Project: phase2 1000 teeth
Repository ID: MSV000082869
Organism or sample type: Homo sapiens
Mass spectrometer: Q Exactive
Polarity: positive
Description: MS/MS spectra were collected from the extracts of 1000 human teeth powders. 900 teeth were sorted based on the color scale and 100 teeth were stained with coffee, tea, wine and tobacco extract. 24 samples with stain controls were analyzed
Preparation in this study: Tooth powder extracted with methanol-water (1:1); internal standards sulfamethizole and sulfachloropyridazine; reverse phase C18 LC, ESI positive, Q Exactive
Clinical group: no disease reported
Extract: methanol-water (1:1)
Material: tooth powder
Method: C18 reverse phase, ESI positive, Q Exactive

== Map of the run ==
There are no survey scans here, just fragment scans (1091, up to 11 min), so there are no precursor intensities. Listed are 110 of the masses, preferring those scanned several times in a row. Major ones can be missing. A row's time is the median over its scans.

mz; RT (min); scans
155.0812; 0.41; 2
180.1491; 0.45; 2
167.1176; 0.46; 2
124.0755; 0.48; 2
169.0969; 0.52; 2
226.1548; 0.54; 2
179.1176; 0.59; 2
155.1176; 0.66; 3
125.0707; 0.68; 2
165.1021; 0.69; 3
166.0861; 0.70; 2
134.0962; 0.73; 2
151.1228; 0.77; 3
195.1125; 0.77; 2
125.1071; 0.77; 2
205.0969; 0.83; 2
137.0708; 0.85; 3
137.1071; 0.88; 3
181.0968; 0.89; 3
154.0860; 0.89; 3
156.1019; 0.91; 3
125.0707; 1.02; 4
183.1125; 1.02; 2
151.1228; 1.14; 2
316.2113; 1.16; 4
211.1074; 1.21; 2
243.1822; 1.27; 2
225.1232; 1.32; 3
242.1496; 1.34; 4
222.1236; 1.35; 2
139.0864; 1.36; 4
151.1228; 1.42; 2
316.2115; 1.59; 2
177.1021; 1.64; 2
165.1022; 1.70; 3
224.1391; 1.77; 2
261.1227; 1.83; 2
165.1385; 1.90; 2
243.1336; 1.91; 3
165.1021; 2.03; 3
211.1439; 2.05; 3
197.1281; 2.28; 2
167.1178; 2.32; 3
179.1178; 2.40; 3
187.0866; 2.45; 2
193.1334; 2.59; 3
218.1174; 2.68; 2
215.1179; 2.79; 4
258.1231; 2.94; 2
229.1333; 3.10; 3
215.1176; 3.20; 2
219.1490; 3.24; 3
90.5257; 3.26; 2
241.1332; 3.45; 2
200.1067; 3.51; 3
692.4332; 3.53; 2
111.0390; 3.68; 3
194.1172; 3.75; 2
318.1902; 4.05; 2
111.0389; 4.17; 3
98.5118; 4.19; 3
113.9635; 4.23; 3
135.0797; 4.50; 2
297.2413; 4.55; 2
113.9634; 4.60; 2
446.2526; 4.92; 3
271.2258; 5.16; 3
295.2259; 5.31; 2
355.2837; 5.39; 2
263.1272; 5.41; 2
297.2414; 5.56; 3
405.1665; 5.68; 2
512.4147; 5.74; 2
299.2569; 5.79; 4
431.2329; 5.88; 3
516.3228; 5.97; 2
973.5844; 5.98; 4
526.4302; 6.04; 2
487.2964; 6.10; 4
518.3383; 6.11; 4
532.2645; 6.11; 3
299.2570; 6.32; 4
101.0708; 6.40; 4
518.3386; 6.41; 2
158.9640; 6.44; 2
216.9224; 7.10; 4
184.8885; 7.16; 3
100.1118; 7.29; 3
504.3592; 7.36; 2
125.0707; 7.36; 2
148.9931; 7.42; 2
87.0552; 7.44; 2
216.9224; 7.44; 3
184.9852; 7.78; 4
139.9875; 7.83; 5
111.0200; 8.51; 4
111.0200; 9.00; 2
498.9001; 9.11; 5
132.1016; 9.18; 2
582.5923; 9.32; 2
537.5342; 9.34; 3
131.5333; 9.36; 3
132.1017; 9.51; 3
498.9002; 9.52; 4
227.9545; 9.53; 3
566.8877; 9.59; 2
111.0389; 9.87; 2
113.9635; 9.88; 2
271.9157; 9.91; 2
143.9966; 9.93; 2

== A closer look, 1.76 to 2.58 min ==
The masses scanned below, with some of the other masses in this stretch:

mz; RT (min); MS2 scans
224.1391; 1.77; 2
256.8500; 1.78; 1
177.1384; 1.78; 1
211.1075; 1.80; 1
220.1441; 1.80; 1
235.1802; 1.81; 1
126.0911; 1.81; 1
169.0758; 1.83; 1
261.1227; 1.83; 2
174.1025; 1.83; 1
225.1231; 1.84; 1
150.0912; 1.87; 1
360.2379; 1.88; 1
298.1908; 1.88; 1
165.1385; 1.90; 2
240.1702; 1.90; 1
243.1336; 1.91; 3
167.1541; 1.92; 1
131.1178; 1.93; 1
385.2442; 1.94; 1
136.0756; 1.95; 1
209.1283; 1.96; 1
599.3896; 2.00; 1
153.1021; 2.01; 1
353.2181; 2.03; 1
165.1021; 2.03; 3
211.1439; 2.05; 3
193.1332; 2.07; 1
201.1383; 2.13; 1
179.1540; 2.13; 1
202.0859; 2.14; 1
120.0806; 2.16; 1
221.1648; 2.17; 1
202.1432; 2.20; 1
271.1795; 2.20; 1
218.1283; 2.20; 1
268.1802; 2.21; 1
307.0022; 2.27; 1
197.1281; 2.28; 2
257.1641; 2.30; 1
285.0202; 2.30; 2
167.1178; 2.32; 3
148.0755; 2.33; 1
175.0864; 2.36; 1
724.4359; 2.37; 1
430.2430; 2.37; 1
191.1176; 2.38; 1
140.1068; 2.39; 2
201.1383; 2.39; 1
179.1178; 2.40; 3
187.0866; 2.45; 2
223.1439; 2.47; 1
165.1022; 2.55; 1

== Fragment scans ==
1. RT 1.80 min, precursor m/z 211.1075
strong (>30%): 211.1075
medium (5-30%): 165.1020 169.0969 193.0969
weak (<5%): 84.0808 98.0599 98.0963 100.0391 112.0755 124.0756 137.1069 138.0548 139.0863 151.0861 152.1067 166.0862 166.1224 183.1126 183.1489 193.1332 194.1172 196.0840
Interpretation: The ion is C10H15N2O3+. (p = 0.94).
Peak assignments:
  84.0808 C5H10N+
  98.0599 C5H8NO+
  98.0963 C6H12N+
  100.0391 C4H6NO2+
  112.0755 C6H10NO+
  124.0756 C7H10NO+
  137.1069 C8H13N2+
  138.0548 C7H8NO2+
  139.0863 C7H11N2O+
  151.0861 C8H11N2O+
  152.1067 C9H14NO+
  165.1020 C9H13N2O+
  166.0862 C9H12NO2+
  169.0969 C8H13N2O2+
  183.1126 C9H15N2O2+
  193.0969 C10H13N2O2+
  196.0840 C9H12N2O3+•
  211.1075 precursor

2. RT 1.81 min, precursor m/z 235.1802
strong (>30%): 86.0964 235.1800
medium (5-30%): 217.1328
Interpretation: Ion C14H23N2O+, likely [M+H]+ of C14H22N2O; structure open. (p = 0.97).
Peak assignments:
  86.0964 C5H12N+
  235.1800 precursor

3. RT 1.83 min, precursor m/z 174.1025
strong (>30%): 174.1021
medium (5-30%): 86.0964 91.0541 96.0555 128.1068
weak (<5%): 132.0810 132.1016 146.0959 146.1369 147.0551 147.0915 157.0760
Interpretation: Ion C10H12N3+, likely [M+H]+ of C10H11N3; structure open.

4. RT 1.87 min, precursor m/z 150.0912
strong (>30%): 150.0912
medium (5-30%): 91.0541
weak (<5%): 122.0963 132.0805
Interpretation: The ion is C9H12NO+. (p = 1.00).
Peak assignments:
  91.0541 C7H7+
  122.0963 C8H12N+
  132.0805 C9H10N+
  150.0912 precursor

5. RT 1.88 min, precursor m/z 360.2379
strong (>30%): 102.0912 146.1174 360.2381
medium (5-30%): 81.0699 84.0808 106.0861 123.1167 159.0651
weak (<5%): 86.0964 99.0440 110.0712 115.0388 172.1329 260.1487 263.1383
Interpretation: Ion C18H34NO6+, likely [M+H]+ of C18H33NO6; structure open. (p = 0.98).
Possible structures for C18H33NO6 [M+H]+ (probability):
  COC(=O)CCC(=O)OC1CC(C)(C)N(OCC(C)(C)O)C(C)(C)C1 (0.04)
  CC(C)(O)CON1C(C)(C)CC(OC(=O)CCCC(=O)O)CC1(C)C (0.03)
  CC1(C)CC(O)CC(C)(C)N1CCOCCOC(=O)CCCC(=O)O (in silico) (0.03)
  something else (0.90)
Peak assignments:
  81.0699 C6H9+
  84.0808 C5H10N+
  86.0964 C5H12N+
  99.0440 C5H7O2+
  102.0912 C5H12NO+
  106.0861 C4H12NO2+
  115.0388 C5H7O3+
  123.1167 C9H15+
  146.1174 C7H16NO2+
  159.0651 C7H11O4+
  172.1329 C9H18NO2+
  260.1487 C12H22NO5+
  360.2381 precursor

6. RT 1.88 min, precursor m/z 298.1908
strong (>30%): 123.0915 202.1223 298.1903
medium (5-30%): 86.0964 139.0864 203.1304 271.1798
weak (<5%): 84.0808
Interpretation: Tentative composition C18H24N3O+. (p = 0.85).
Peak assignments:
  84.0808 C5H10N+
  86.0964 C5H12N+
  123.0915 C7H11N2+
  139.0864 C7H11N2O+
  202.1223 C13H16NO+
  271.1798 C17H23N2O+
  298.1903 precursor

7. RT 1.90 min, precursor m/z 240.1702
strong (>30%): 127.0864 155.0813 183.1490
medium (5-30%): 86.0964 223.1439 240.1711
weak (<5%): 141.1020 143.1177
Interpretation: The ion is C12H22N3O2+. (p = 0.96).
Peak assignments:
  86.0964 C5H12N+
  127.0864 C6H11N2O+
  141.1020 C7H13N2O+
  143.1177 C7H15N2O+
  155.0813 C7H11N2O2+
  183.1490 C10H19N2O+
  223.1439 C12H19N2O2+
  240.1711 precursor

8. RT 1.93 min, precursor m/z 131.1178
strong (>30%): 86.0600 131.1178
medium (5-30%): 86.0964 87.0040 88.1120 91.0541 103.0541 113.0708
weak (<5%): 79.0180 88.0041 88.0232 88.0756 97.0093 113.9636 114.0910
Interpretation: Ion C6H15N2O+, likely [M+H]+ of C6H14N2O; structure open. (p = 0.97). Likely class: Organic carbonic acids and derivatives.
Peak assignments:
  86.0600 C4H8NO+
  86.0964 C5H12N+
  88.0756 C4H10NO+
  88.1120 C5H14N+
  114.0910 C6H12NO+
  131.1178 precursor

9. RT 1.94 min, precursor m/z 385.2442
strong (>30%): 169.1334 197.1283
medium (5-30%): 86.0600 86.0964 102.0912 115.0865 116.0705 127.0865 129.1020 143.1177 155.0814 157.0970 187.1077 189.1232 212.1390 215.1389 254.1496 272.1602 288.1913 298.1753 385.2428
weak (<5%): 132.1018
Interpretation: Ion C18H33N4O5+, likely [M+H]+ of C18H32N4O5; structure open. (p = 0.95).
Possible structures for C18H32N4O5 [M+H]+ (probability):
  CCC(C)C(NC(=O)CNC(=O)C(NC(=O)C1CCCN1)C(C)C)C(=O)O (in silico) (0.06)
  CC(C)CC(NC(=O)CNC(=O)C(NC(=O)C1CCCN1)C(C)C)C(=O)O (in silico) (0.04)
  something else (0.90)
Peak assignments:
  86.0600 C4H8NO+
  86.0964 C5H12N+
  102.0912 C5H12NO+
  115.0865 C5H11N2O+
  116.0705 C5H10NO2+
  127.0865 C6H11N2O+
  129.1020 C6H13N2O+
  132.1018 C6H14NO2+
  143.1177 C7H15N2O+
  155.0814 C7H11N2O2+
  157.0970 C7H13N2O2+
  169.1334 C9H17N2O+
  187.1077 C8H15N2O3+
  189.1232 C8H17N2O3+
  197.1283 C10H17N2O2+
  212.1390 C10H18N3O2+
  215.1389 C10H19N2O3+
  254.1496 C12H20N3O3+
  272.1602 C12H22N3O4+
  288.1913 C13H26N3O4+
  298.1753 C14H24N3O4+
  385.2428 precursor

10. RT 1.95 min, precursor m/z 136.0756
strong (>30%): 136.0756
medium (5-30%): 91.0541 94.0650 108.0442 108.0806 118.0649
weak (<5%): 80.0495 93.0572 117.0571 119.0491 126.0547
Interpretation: The ion is C8H10NO+. (p = 1.00).
Peak assignments:
  80.0495 C5H6N+
  91.0541 C7H7+
  94.0650 C6H8N+
  108.0442 C6H6NO+
  108.0806 C7H10N+
  117.0571 C8H7N+•
  118.0649 C8H8N+
  119.0491 C8H7O+
  136.0756 precursor

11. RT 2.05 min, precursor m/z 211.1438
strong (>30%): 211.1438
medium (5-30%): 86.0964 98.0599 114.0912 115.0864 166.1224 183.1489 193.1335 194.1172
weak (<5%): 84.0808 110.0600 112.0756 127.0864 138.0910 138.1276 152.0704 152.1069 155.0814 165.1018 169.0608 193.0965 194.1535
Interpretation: Ion C11H19N2O2+, likely [M+H]+ of C11H18N2O2; structure open. (p = 0.80).
Peak assignments:
  84.0808 C5H10N+
  86.0964 C5H12N+
  98.0599 C5H8NO+
  110.0600 C6H8NO+
  112.0756 C6H10NO+
  114.0912 C6H12NO+
  115.0864 C5H11N2O+
  127.0864 C6H11N2O+
  138.0910 C8H12NO+
  138.1276 C9H16N+
  152.0704 C8H10NO2+
  152.1069 C9H14NO+
  155.0814 C7H11N2O2+
  165.1018 C9H13N2O+
  166.1224 C10H16NO+
  183.1489 C10H19N2O+
  193.1335 C11H17N2O+
  194.1172 C11H16NO2+
  211.1438 precursor

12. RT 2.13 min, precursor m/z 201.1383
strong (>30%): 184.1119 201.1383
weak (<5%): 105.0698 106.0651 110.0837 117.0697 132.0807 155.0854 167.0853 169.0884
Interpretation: The ion is C13H17N2+. (p = 0.99).
Peak assignments:
  105.0698 C8H9+
  106.0651 C7H8N+
  117.0697 C9H9+
  132.0807 C9H10N+
  155.0854 C12H11+
  184.1119 C13H14N+
  201.1383 precursor

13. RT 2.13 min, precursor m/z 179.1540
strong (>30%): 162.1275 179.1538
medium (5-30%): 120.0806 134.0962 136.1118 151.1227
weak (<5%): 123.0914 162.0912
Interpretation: Ion C11H19N2+, likely [M+H]+ of C11H18N2; structure open. (p = 0.88).
Peak assignments:
  120.0806 C8H10N+
  123.0914 C7H11N2+
  134.0962 C9H12N+
  136.1118 C9H14N+
  151.1227 C9H15N2+
  162.1275 C11H16N+
  179.1538 precursor

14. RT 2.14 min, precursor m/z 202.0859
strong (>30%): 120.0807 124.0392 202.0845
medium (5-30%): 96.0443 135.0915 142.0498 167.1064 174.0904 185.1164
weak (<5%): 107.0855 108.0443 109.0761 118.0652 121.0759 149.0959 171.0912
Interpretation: Precursor loses CO to 174.0904, C6H6 to 124.0392. By mass alone: 124.0392 C6H6NO2+, 121.0759 C7H9N2+, 120.0807 C8H10N+, 108.0443 C6H6NO+, 107.0855 C8H11+, 96.0443 C5H6NO+.

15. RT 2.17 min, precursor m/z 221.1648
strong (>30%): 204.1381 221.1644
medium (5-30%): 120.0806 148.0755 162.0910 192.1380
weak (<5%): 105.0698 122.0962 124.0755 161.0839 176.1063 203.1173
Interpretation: Ion C13H21N2O+, likely [M+H]+ of C13H20N2O; structure open. (p = 0.86).
Peak assignments:
  105.0698 C8H9+
  120.0806 C8H10N+
  122.0962 C8H12N+
  124.0755 C7H10NO+
  148.0755 C9H10NO+
  162.0910 C10H12NO+
  176.1063 C11H14NO+
  192.1380 C12H18NO+
  204.1381 C13H18NO+
  221.1644 precursor

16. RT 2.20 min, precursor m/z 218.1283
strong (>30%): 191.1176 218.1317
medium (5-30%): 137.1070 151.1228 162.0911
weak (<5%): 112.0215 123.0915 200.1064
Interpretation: Ranked ion formulas (unconfirmed): C12H16N3O+, score 0.86. If right, neutral C12H15N3O, [M+H]+. If C12H16N3O+: peaks explained: 191.1176 C11H15N2O+, 162.0911 C10H12NO+, 151.1228 C9H15N2+, 137.1070 C8H13N2+, 123.0915 C7H11N2+. Precursor loses HCN to 191.1176.

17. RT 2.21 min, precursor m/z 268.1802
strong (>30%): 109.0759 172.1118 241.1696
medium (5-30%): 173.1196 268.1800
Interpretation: The ion is C17H22N3+. (p = 0.99).
Peak assignments:
  109.0759 C6H9N2+
  172.1118 C12H14N+
  173.1196 C12H15N+•
  241.1696 C16H21N2+
  268.1800 precursor

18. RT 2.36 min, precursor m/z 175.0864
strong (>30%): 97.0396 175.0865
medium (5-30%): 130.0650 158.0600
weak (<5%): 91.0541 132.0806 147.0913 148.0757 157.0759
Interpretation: Ion C10H11N2O+, likely [M+H]+ of C10H10N2O; structure open. (p = 0.77).
Peak assignments:
  91.0541 C7H7+
  97.0396 C4H5N2O+
  130.0650 C9H8N+
  132.0806 C9H10N+
  147.0913 C9H11N2+
  148.0757 C9H10NO+
  157.0759 C10H9N2+
  158.0600 C10H8NO+
  175.0865 precursor

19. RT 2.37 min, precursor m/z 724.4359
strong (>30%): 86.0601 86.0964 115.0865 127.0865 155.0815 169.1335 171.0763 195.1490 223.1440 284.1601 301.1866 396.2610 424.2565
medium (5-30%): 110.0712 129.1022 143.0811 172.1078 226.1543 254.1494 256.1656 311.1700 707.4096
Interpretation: Precursor loses NH3 to 707.4096. By mass alone: 172.1078 C7H14N3O2+, 171.0763 C7H11N2O3+, 169.1335 C9H17N2O+, 155.0815 C7H11N2O2+, 143.0811 C6H11N2O2+, 129.1022 C6H13N2O+, 127.0865 C6H11N2O+, 115.0865 C5H11N2O+, 110.0712 C5H8N3+, 86.0964 C5H12N+, 86.0601 C4H8NO+.

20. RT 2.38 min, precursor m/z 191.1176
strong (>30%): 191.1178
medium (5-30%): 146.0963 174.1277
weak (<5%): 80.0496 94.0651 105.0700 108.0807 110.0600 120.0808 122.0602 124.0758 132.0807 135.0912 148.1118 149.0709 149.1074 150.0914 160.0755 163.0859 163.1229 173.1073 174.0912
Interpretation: The ion is C11H15N2O+. (p = 0.94).
Peak assignments:
  80.0496 C5H6N+
  94.0651 C6H8N+
  105.0700 C8H9+
  108.0807 C7H10N+
  110.0600 C6H8NO+
  120.0808 C8H10N+
  122.0602 C7H8NO+
  124.0758 C7H10NO+
  132.0807 C9H10N+
  135.0912 C8H11N2+
  146.0963 C10H12N+
  148.1118 C10H14N+
  149.0709 C8H9N2O+
  149.1074 C9H13N2+
  150.0914 C9H12NO+
  160.0755 C10H10NO+
  163.0859 C9H11N2O+
  163.1229 C10H15N2+
  173.1073 C11H13N2+
  174.0912 C11H12NO+
  191.1178 precursor

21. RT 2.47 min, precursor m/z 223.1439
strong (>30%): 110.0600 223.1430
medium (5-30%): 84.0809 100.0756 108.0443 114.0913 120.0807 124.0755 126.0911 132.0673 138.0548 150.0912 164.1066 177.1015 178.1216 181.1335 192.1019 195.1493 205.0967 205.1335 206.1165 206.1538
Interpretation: The ion is C12H19N2O2+. (p = 0.95).
Peak assignments:
  84.0809 C5H10N+
  100.0756 C5H10NO+
  108.0443 C6H6NO+
  110.0600 C6H8NO+
  114.0913 C6H12NO+
  120.0807 C8H10N+
  124.0755 C7H10NO+
  126.0911 C7H12NO+
  132.0673 C8H8N2+•
  138.0548 C7H8NO2+
  150.0912 C9H12NO+
  164.1066 C10H14NO+
  177.1015 C10H13N2O+
  178.1216 C11H16NO+
  181.1335 C10H17N2O+
  192.1019 C11H14NO2+
  195.1493 C11H19N2O+
  205.1335 C12H17N2O+
  206.1165 C12H16NO2+
  223.1430 precursor

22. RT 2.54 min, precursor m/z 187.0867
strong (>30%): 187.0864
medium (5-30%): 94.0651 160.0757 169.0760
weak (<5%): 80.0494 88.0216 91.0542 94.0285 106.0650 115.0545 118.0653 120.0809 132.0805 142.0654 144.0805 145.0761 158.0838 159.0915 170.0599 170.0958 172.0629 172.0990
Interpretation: The ion is C11H11N2O+. (p = 0.99).
Peak assignments:
  80.0494 C5H6N+
  91.0542 C7H7+
  94.0285 C5H4NO+
  94.0651 C6H8N+
  106.0650 C7H8N+
  115.0545 C9H7+
  118.0653 C8H8N+
  120.0809 C8H10N+
  132.0805 C9H10N+
  142.0654 C10H8N+
  144.0805 C10H10N+
  145.0761 C9H9N2+
  159.0915 C10H11N2+
  160.0757 C10H10NO+
  169.0760 C11H9N2+
  170.0599 C11H8NO+
  172.0629 C10H8N2O+•
  187.0864 precursor

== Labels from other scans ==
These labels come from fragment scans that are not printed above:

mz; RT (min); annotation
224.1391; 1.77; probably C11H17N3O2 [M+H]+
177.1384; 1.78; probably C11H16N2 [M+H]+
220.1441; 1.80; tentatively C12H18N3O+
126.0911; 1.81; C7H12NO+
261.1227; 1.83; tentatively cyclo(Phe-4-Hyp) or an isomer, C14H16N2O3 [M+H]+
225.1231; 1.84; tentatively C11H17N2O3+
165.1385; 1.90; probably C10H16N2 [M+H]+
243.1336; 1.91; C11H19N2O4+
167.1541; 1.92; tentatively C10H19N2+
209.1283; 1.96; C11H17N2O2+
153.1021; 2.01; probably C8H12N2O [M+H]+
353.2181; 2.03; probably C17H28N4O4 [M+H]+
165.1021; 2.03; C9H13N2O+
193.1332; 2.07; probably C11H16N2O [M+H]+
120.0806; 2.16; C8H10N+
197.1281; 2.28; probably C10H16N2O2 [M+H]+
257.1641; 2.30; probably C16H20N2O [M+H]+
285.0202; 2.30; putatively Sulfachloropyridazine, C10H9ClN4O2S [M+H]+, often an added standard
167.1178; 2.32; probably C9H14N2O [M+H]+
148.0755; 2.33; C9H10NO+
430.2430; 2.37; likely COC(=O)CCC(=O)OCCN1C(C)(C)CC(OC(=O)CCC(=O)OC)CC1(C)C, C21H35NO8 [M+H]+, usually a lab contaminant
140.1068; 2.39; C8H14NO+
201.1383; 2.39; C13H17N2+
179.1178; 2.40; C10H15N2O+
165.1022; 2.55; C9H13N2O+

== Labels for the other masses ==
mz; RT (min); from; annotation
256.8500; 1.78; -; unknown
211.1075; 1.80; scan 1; C10H15N2O3+
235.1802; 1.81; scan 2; probably C14H22N2O [M+H]+
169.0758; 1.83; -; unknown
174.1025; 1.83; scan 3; probably C10H11N3 [M+H]+
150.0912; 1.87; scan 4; C9H12NO+
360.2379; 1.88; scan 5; probably C18H33NO6 [M+H]+
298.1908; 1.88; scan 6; tentatively C18H24N3O+
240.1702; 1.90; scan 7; C12H22N3O2+
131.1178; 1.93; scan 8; probably C6H14N2O [M+H]+
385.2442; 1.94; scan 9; probably C18H32N4O5 [M+H]+
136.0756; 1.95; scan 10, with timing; probably [M+H-NH3]+ of the molecule that gives 153.1021 (C8H12N2O)
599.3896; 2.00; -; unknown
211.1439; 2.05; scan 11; probably C11H18N2O2 [M+H]+
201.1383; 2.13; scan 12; C13H17N2+
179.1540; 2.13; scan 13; probably C11H18N2 [M+H]+
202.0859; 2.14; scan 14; unknown
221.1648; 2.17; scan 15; probably C13H20N2O [M+H]+
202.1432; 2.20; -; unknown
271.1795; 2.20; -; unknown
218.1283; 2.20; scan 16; unknown
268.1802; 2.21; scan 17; C17H22N3+
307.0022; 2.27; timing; probably [M+Na]+ of the molecule that gives 285.0202 (putatively Sulfachloropyridazine), often an added standard
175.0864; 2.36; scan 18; probably C10H10N2O [M+H]+
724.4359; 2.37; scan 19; unknown
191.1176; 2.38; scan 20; C11H15N2O+
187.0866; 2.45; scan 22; C11H11N2O+
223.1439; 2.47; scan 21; C12H19N2O2+

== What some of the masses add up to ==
- At 2.01 min, 2 masses probably come from one molecule, C8H12N2O: 153.1021 [M+H]+ and 136.0756 [M+H-NH3]+.
- At 2.30 min, 2 masses probably come from one molecule, putatively Sulfachloropyridazine (C10H9ClN4O2S), often an added standard: 285.0202 [M+H]+ and 307.0022 [M+Na]+.